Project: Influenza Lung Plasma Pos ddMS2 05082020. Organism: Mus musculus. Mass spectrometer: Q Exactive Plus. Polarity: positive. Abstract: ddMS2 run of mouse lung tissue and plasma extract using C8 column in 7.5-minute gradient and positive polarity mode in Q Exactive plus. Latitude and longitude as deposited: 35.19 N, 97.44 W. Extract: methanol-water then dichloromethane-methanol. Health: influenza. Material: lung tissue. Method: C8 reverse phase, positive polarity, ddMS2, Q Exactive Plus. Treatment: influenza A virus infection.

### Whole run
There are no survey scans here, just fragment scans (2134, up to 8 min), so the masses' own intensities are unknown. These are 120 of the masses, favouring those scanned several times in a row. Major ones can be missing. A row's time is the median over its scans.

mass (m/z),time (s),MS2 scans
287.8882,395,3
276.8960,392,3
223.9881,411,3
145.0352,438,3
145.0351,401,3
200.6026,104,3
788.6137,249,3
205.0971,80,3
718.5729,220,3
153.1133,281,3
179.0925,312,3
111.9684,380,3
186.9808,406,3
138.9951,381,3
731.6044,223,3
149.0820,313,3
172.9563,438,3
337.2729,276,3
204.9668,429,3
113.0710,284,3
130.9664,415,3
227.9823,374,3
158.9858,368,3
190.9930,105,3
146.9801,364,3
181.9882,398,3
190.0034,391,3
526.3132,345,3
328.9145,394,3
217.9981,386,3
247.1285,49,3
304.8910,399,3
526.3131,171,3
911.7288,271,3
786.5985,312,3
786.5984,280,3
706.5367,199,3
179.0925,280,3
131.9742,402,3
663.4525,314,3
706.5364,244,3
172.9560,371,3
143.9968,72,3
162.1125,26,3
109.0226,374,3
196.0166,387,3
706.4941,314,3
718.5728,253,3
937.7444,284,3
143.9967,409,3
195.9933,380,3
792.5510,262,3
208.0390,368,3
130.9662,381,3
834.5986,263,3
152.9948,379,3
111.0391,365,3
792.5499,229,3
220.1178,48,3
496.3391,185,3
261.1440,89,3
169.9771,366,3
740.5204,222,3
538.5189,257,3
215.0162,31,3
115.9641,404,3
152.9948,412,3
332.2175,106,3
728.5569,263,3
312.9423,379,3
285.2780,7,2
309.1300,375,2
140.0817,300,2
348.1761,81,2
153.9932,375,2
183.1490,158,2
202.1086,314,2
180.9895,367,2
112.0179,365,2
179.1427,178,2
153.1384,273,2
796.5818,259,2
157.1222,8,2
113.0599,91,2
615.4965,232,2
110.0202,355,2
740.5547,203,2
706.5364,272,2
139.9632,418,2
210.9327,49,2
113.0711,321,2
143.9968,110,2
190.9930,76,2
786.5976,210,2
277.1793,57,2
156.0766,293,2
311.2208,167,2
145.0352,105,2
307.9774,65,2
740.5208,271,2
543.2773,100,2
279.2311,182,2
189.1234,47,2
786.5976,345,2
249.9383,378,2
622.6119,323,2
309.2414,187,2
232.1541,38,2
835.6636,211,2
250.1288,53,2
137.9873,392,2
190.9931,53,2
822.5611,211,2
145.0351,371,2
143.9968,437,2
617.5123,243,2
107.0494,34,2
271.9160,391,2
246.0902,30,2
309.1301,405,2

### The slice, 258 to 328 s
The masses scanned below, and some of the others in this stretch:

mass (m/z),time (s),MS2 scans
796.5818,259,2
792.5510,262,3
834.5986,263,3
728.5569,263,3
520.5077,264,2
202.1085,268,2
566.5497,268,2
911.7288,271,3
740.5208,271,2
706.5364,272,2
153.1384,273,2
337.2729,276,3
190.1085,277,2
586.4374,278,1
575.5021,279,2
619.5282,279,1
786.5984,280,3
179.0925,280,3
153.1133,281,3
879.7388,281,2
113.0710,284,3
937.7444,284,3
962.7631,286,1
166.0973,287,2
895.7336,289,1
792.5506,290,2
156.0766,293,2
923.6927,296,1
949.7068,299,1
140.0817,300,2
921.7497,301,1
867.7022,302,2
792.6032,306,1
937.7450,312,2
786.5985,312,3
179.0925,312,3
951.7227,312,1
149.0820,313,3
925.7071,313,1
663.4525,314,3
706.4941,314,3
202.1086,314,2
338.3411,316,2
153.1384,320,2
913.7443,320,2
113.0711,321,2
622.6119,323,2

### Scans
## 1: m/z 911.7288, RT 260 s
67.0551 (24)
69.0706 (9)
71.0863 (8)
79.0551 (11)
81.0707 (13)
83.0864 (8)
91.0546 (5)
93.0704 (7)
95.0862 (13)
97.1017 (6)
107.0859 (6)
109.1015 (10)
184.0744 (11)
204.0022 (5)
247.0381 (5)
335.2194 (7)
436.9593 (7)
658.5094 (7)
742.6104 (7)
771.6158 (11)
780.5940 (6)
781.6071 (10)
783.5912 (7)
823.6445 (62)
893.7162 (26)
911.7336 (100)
Low-mass fragments fit 109.1015 C8H13+, 107.0859 C8H11+, 97.1017 C7H13+, 95.0862 C7H11+, 93.0704 C7H9+, 91.0546 C7H7+, 83.0864 C6H11+, 81.0707 C6H9+, 79.0551 C6H7+, 71.0863 C5H11+, 69.0706 C5H9+, 67.0551 C5H7+. No formula scored well. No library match.

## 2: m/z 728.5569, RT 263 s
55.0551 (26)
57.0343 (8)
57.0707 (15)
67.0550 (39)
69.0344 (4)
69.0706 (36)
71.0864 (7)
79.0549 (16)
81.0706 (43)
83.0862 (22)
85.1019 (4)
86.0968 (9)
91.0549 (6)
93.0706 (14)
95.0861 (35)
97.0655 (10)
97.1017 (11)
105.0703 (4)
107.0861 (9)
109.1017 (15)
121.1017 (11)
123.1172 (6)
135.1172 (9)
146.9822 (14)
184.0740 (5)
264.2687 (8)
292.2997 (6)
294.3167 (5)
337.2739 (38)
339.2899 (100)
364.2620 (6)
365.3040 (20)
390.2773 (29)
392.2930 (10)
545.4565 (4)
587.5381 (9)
Likely formula C41H78NO7P ([M+H]+, ion C41H79NO7P+). (p = 0.86). Likely class: Glycerophospholipids.
Peak formulas, by exact mass: m/z 55.0551 C4H7+; m/z 57.0343 C3H5O+; m/z 57.0707 C4H9+; m/z 67.0550 C5H7+; m/z 69.0344 C4H5O+; m/z 69.0706 C5H9+; m/z 71.0864 C5H11+; m/z 79.0549 C6H7+; m/z 81.0706 C6H9+; m/z 83.0862 C6H11+; m/z 86.0968 C5H12N+; m/z 91.0549 C7H7+; m/z 93.0706 C7H9+; m/z 95.0861 C7H11+; m/z 97.0655 C6H9O+; m/z 97.1017 C7H13+; m/z 107.0861 C8H11+; m/z 109.1017 C8H13+; m/z 121.1017 C9H13+; m/z 123.1172 C9H15+; m/z 135.1172 C10H15+; m/z 184.0740 C5H15NO4P+; m/z 264.2687 C18H34N+; m/z 294.3167 C20H40N+; m/z 337.2739 C21H37O3+; m/z 339.2899 C21H39O3+; m/z 364.2620 C18H39NO4P+; m/z 390.2773 C20H41NO4P+; m/z 392.2930 C20H43NO4P+

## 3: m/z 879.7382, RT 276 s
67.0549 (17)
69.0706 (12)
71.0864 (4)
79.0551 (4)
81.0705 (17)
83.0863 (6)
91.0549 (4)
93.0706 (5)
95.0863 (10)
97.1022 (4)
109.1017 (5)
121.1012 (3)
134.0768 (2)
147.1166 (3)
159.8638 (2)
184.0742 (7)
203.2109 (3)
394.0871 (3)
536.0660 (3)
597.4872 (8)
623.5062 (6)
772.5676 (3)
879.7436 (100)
Low-mass fragments fit 121.1012 C9H13+, 109.1017 C8H13+, 97.1022 C7H13+, 95.0863 C7H11+, 93.0706 C7H9+, 91.0549 C7H7+, 83.0863 C6H11+, 81.0705 C6H9+, 79.0551 C6H7+, 71.0864 C5H11+, 69.0706 C5H9+, 67.0549 C5H7+. No formula scored well. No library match.

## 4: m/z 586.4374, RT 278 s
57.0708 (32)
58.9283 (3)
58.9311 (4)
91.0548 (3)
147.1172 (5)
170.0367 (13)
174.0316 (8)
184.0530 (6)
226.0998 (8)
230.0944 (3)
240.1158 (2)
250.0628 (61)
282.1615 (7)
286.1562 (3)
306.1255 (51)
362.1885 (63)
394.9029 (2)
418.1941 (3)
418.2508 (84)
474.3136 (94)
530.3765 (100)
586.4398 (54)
Likely formula C36H60NO3P ([M+H]+, ion C36H61NO3P+). (p = 0.80). Likely class: Benzene and substituted derivatives.
Peak formulas, by exact mass: m/z 57.0708 C4H9+; m/z 147.1172 C11H15+; m/z 174.0316 C6H9NO3P+; m/z 250.0628 C12H13NO3P+; m/z 306.1255 C16H21NO3P+; m/z 362.1885 C20H29NO3P+; m/z 418.2508 C24H37NO3P+; m/z 474.3136 C28H45NO3P+; m/z 530.3765 C32H53NO3P+ (C4H8 lost); m/z 586.4398 C36H61NO3P+ precursor
Chance of each structure for C36H60NO3P [M+H]+: CCCCN(CCCC)P(=O)(Oc1ccc(C(C)(C)C)cc1C(C)(C)C)Oc1ccc(C(C)(C)C)cc1C(C)(C)C (in silico), p=11%; CC(C)(C)c1cc(C(C)(C)C)c(OP(N)(=O)Oc2c(C(C)(C)C)cc(C(C)(C)C)cc2C(C)(C)C)c(C(C)(C)C)c1 (in silico), p=3%; not listed, p=86%

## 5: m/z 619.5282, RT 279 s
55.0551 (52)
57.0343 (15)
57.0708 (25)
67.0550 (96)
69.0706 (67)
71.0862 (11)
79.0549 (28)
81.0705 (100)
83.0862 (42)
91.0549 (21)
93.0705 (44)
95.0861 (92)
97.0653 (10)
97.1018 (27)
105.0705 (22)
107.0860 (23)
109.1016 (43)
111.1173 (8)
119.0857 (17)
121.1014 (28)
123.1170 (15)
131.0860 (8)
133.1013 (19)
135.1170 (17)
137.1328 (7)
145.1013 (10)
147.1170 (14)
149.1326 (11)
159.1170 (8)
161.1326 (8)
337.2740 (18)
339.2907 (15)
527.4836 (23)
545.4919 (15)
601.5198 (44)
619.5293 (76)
Likely formula C39H70O5 ([M+H]+, ion C39H71O5+). (p = 0.82).
Peak formulas, by exact mass: m/z 55.0551 C4H7+; m/z 57.0343 C3H5O+; m/z 57.0708 C4H9+; m/z 67.0550 C5H7+; m/z 69.0706 C5H9+; m/z 71.0862 C5H11+; m/z 79.0549 C6H7+; m/z 81.0705 C6H9+; m/z 83.0862 C6H11+; m/z 91.0549 C7H7+; m/z 93.0705 C7H9+; m/z 95.0861 C7H11+; m/z 97.0653 C6H9O+; m/z 97.1018 C7H13+; m/z 105.0705 C8H9+; m/z 107.0860 C8H11+; m/z 109.1016 C8H13+; m/z 111.1173 C8H15+; m/z 119.0857 C9H11+; m/z 121.1014 C9H13+; m/z 123.1170 C9H15+; m/z 131.0860 C10H11+; m/z 133.1013 C10H13+; m/z 135.1170 C10H15+; m/z 137.1328 C10H17+; m/z 145.1013 C11H13+; m/z 147.1170 C11H15+; m/z 149.1326 C11H17+; m/z 159.1170 C12H15+; m/z 161.1326 C12H17+; m/z 337.2740 C21H37O3+; m/z 339.2907 C21H39O3+; m/z 527.4836 C36H63O2+ (C3H8O3 lost); m/z 601.5198 C39H69O4+ (H2O lost); m/z 619.5293 C39H71O5+ precursor

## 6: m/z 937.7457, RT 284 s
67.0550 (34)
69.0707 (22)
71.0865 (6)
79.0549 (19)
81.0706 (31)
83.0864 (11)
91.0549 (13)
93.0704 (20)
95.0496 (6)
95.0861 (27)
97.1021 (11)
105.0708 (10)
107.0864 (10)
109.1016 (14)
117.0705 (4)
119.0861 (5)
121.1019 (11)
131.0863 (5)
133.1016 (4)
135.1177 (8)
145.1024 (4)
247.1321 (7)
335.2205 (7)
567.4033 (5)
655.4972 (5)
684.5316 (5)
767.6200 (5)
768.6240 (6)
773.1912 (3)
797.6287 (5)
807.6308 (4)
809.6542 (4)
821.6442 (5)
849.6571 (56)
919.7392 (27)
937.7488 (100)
Tentative composition C57H102NaO8+. (p = 0.69).
Peak formulas, by exact mass: m/z 67.0550 C5H7+; m/z 69.0707 C5H9+; m/z 71.0865 C5H11+; m/z 79.0549 C6H7+; m/z 81.0706 C6H9+; m/z 83.0864 C6H11+; m/z 91.0549 C7H7+; m/z 93.0704 C7H9+; m/z 95.0496 C6H7O+; m/z 95.0861 C7H11+; m/z 97.1021 C7H13+; m/z 105.0708 C8H9+; m/z 107.0864 C8H11+; m/z 109.1016 C8H13+; m/z 117.0705 C9H9+; m/z 119.0861 C9H11+; m/z 121.1019 C9H13+; m/z 131.0863 C10H11+; m/z 133.1016 C10H13+; m/z 135.1177 C10H15+; m/z 145.1024 C11H13+; m/z 247.1321 C13H20NaO3+; m/z 335.2205 C18H32NaO4+; m/z 567.4033 C34H56NaO5+; m/z 655.4972 C41H67O6+; m/z 768.6240 C47H85NaO6+•; m/z 797.6287 C48H86NaO7+; m/z 919.7392 C57H100NaO7+ (H2O lost); m/z 937.7488 C57H102NaO8+ precursor

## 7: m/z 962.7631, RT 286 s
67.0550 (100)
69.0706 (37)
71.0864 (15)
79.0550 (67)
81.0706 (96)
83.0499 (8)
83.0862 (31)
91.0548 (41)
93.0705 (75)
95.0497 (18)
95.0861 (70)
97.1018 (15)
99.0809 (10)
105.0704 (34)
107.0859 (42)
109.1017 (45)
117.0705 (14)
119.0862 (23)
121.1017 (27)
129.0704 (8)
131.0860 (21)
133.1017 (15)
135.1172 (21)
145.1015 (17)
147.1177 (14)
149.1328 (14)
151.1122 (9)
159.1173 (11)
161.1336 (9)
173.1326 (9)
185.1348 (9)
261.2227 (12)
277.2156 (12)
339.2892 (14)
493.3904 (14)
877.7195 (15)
Low-mass fragments fit 173.1326 C13H17+, 161.1336 C12H17+, 159.1173 C12H15+, 149.1328 C11H17+, 147.1177 C11H15+, 145.1015 C11H13+, 135.1172 C10H15+, 133.1017 C10H13+, 131.0860 C10H11+, 129.0704 C10H9+, 121.1017 C9H13+, 119.0862 C9H11+, 117.0705 C9H9+, 109.1017 C8H13+, 107.0859 C8H11+, 105.0704 C8H9+, 99.0809 C6H11O+, 97.1018 C7H13+, 95.0861 C7H11+, 95.0497 C6H7O+, 93.0705 C7H9+, 91.0548 C7H7+, 83.0862 C6H11+, 83.0499 C5H7O+, 81.0706 C6H9+, 79.0550 C6H7+, 71.0864 C5H11+, 69.0706 C5H9+, 67.0550 C5H7+. No formula scored well. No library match.

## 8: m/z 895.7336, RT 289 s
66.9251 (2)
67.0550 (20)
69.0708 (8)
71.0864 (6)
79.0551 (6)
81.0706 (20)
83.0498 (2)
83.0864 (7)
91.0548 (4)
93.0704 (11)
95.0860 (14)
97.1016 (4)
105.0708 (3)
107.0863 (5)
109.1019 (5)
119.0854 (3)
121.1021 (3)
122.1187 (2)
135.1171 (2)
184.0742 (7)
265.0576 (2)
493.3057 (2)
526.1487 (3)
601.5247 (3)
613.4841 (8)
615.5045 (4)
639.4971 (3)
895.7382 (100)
Low-mass fragments fit 135.1171 C10H15+, 121.1021 C9H13+, 119.0854 C9H11+, 109.1019 C8H13+, 107.0863 C8H11+, 105.0708 C8H9+, 97.1016 C7H13+, 95.0860 C7H11+, 93.0704 C7H9+, 91.0548 C7H7+, 83.0864 C6H11+, 83.0498 C5H7O+, 81.0706 C6H9+, 79.0551 C6H7+, 71.0864 C5H11+, 69.0708 C5H9+, 67.0550 C5H7+. No formula scored well. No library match.

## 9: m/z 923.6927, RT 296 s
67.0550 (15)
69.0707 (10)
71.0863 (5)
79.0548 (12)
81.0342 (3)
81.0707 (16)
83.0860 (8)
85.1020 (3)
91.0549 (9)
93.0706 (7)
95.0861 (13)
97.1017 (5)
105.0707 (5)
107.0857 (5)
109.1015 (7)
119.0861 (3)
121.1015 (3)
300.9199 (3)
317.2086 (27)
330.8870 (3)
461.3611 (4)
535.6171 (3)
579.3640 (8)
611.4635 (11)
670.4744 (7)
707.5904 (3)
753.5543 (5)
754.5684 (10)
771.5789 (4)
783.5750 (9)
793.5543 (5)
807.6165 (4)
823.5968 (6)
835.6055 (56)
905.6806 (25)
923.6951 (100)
Likely formula C55H96O9 ([M+Na]+, ion C55H96NaO9+). (p = 0.83).
Peak formulas, by exact mass: m/z 67.0550 C5H7+; m/z 69.0707 C5H9+; m/z 71.0863 C5H11+; m/z 79.0548 C6H7+; m/z 81.0342 C5H5O+; m/z 81.0707 C6H9+; m/z 83.0860 C6H11+; m/z 85.1020 C6H13+; m/z 91.0549 C7H7+; m/z 93.0706 C7H9+; m/z 95.0861 C7H11+; m/z 97.1017 C7H13+; m/z 105.0707 C8H9+; m/z 107.0857 C8H11+; m/z 109.1015 C8H13+; m/z 119.0861 C9H11+; m/z 121.1015 C9H13+; m/z 317.2086 C18H30NaO3+; m/z 461.3611 C27H50NaO4+; m/z 783.5750 C46H80NaO8+; m/z 807.6165 C49H84NaO7+; m/z 923.6951 C55H96NaO9+ precursor

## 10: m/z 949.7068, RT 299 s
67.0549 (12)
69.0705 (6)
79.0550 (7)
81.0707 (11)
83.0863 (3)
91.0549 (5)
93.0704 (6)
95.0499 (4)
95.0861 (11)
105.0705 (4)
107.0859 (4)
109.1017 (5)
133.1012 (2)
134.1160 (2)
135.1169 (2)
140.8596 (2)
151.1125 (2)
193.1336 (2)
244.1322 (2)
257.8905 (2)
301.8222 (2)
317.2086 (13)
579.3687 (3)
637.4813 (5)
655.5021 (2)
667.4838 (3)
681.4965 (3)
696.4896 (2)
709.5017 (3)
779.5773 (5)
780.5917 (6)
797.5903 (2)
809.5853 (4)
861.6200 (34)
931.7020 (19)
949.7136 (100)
Tentative composition C57H98NaO9+. (p = 0.89).
Peak formulas, by exact mass: m/z 67.0549 C5H7+; m/z 69.0705 C5H9+; m/z 79.0550 C6H7+; m/z 81.0707 C6H9+; m/z 83.0863 C6H11+; m/z 91.0549 C7H7+; m/z 93.0704 C7H9+; m/z 95.0499 C6H7O+; m/z 95.0861 C7H11+; m/z 105.0705 C8H9+; m/z 107.0859 C8H11+; m/z 109.1017 C8H13+; m/z 133.1012 C10H13+; m/z 135.1169 C10H15+; m/z 151.1125 C10H15O+; m/z 317.2086 C18H30NaO3+; m/z 579.3687 C34H52NaO6+; m/z 637.4813 C39H66NaO5+; m/z 667.4838 C38H67O9+; m/z 709.5017 C42H70NaO7+; m/z 797.5903 C47H82NaO8+; m/z 931.7020 C57H96NaO8+ (H2O lost); m/z 949.7136 C57H98NaO9+ precursor

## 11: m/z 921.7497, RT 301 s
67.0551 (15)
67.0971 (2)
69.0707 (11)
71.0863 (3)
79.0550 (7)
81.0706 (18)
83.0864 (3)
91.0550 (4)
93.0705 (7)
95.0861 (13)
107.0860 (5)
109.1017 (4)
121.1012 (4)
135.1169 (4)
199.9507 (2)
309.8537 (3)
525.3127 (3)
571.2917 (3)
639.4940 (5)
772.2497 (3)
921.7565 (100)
Tentative composition C57H102NaO7+.
Peak formulas, by exact mass: m/z 67.0551 C5H7+; m/z 69.0707 C5H9+; m/z 71.0863 C5H11+; m/z 79.0550 C6H7+; m/z 81.0706 C6H9+; m/z 83.0864 C6H11+; m/z 91.0550 C7H7+; m/z 93.0705 C7H9+; m/z 95.0861 C7H11+; m/z 107.0860 C8H11+; m/z 109.1017 C8H13+; m/z 121.1012 C9H13+; m/z 135.1169 C10H15+; m/z 921.7565 C57H102NaO7+ precursor

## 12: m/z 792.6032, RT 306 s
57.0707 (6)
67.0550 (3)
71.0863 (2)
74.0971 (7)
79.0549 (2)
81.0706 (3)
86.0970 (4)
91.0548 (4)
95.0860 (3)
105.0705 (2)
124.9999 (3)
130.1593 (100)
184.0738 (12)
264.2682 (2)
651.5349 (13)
Low-mass fragments fit 130.1593 C8H20N+, 74.0971 C4H12N+, 57.0707 C4H9+. No formula scored well. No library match.

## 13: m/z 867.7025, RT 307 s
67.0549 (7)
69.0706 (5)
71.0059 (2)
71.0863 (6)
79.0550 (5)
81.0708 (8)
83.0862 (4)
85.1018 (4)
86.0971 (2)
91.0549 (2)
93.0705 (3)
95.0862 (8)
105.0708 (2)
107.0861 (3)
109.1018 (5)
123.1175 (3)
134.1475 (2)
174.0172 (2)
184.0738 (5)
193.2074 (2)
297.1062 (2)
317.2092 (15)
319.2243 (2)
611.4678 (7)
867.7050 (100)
Low-mass fragments fit 123.1175 C9H15+, 109.1018 C8H13+, 107.0861 C8H11+, 105.0708 C8H9+, 95.0862 C7H11+, 93.0705 C7H9+, 91.0549 C7H7+, 86.0971 C5H12N+, 85.1018 C6H13+, 83.0862 C6H11+, 81.0708 C6H9+, 79.0550 C6H7+, 71.0863 C5H11+, 69.0706 C5H9+, 67.0549 C5H7+. No formula scored well. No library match.

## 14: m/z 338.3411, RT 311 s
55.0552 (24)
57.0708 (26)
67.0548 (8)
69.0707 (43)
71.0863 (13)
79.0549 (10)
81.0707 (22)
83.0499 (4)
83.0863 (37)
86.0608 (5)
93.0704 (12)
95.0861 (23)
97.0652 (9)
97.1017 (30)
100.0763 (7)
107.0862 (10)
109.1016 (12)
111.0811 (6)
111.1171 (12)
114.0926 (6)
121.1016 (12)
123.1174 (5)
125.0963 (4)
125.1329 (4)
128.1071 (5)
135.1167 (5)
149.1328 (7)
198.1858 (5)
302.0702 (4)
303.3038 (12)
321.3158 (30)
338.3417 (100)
Likely formula C22H43NO ([M+H]+, ion C22H44NO+). (p = 0.92).
Peak formulas, by exact mass: m/z 55.0552 C4H7+; m/z 57.0708 C4H9+; m/z 67.0548 C5H7+; m/z 69.0707 C5H9+; m/z 71.0863 C5H11+; m/z 79.0549 C6H7+; m/z 81.0707 C6H9+; m/z 83.0499 C5H7O+; m/z 83.0863 C6H11+; m/z 86.0608 C4H8NO+; m/z 93.0704 C7H9+; m/z 95.0861 C7H11+; m/z 97.0652 C6H9O+; m/z 97.1017 C7H13+; m/z 100.0763 C5H10NO+; m/z 107.0862 C8H11+; m/z 109.1016 C8H13+; m/z 111.0811 C7H11O+; m/z 111.1171 C8H15+; m/z 114.0926 C6H12NO+; m/z 121.1016 C9H13+; m/z 123.1174 C9H15+; m/z 125.0963 C8H13O+; m/z 125.1329 C9H17+; m/z 128.1071 C7H14NO+; m/z 135.1167 C10H15+; m/z 149.1328 C11H17+; m/z 198.1858 C12H24NO+; m/z 321.3158 C22H41O+ (NH3 lost); m/z 338.3417 C22H44NO+ precursor

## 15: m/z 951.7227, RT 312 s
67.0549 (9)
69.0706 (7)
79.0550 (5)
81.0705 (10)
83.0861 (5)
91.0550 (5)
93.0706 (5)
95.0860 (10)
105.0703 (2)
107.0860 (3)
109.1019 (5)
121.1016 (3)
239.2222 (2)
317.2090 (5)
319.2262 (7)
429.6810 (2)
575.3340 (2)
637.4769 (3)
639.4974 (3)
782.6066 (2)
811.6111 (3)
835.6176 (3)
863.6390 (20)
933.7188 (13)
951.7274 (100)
Losses from the precursor: H2O to 933.7188. Low-mass fragments fit 121.1016 C9H13+, 109.1019 C8H13+, 107.0860 C8H11+, 105.0703 C8H9+, 95.0860 C7H11+, 93.0706 C7H9+, 91.0550 C7H7+, 83.0861 C6H11+, 81.0705 C6H9+, 79.0550 C6H7+, 69.0706 C5H9+, 67.0549 C5H7+. No formula scored well. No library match.

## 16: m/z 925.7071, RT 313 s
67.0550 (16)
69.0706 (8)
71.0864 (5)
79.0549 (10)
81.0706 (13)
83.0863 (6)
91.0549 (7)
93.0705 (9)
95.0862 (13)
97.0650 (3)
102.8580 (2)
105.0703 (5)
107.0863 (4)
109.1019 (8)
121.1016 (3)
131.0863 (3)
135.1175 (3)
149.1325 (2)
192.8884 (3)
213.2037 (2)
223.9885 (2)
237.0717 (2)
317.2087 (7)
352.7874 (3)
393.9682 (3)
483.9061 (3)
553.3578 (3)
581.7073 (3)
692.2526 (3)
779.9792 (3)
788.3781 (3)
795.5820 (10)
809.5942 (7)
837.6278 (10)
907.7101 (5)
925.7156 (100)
Low-mass fragments fit 149.1325 C11H17+, 135.1175 C10H15+, 131.0863 C10H11+, 121.1016 C9H13+, 109.1019 C8H13+, 107.0863 C8H11+, 105.0703 C8H9+, 95.0862 C7H11+, 93.0705 C7H9+, 91.0549 C7H7+, 83.0863 C6H11+, 81.0706 C6H9+, 79.0549 C6H7+, 71.0864 C5H11+, 69.0706 C5H9+, 67.0550 C5H7+. No formula scored well. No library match.

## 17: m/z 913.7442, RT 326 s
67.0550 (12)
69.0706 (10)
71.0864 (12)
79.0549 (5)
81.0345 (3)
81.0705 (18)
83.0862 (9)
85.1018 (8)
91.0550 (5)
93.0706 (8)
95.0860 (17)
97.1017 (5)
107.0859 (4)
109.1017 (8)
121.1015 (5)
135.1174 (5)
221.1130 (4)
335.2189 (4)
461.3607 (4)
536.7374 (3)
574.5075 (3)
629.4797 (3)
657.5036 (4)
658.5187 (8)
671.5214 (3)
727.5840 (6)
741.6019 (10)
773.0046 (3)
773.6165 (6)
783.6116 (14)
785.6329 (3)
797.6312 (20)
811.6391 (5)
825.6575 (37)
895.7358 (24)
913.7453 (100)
Low-mass fragments fit 135.1174 C10H15+, 121.1015 C9H13+, 109.1017 C8H13+, 107.0859 C8H11+, 97.1017 C7H13+, 95.0860 C7H11+, 93.0706 C7H9+, 91.0550 C7H7+, 85.1018 C6H13+, 83.0862 C6H11+, 81.0705 C6H9+, 81.0345 C5H5O+, 79.0549 C6H7+, 71.0864 C5H11+, 69.0706 C5H9+, 67.0550 C5H7+. No formula scored well. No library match.

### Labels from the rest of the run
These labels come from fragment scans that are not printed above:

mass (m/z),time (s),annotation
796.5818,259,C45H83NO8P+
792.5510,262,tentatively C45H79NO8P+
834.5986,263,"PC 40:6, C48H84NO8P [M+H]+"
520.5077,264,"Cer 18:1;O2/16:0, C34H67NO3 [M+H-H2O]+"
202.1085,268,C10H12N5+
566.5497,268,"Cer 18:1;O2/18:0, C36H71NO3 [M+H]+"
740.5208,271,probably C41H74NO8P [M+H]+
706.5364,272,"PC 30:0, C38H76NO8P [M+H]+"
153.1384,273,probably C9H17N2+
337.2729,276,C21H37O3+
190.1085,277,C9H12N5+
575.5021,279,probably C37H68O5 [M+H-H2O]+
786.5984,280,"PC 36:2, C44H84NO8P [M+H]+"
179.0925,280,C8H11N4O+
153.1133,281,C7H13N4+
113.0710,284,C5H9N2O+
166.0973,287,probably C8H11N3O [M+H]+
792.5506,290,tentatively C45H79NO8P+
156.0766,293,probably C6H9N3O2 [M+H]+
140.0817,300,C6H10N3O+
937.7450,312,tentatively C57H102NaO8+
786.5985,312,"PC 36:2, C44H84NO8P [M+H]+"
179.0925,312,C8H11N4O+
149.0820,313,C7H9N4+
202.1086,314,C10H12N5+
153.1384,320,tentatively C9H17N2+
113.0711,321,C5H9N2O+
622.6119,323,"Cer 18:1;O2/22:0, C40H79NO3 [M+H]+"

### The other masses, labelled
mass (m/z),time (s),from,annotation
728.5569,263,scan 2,probably C41H78NO7P [M+H]+
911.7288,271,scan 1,unknown
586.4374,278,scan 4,probably C36H60NO3P [M+H]+
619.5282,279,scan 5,probably C39H70O5 [M+H]+
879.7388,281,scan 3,unknown
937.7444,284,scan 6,tentatively C57H102NaO8+
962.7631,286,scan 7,unknown
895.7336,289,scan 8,unknown
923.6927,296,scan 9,probably C55H96O9 [M+Na]+
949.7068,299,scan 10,tentatively C57H98NaO9+
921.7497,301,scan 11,tentatively C57H102NaO7+
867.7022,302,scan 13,unknown
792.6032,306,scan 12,unknown
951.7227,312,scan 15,unknown
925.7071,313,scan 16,unknown
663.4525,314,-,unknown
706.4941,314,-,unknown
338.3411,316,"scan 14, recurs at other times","probably C22H43NO [M+H]+ (perhaps background, or a peak's tail)"
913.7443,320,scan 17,unknown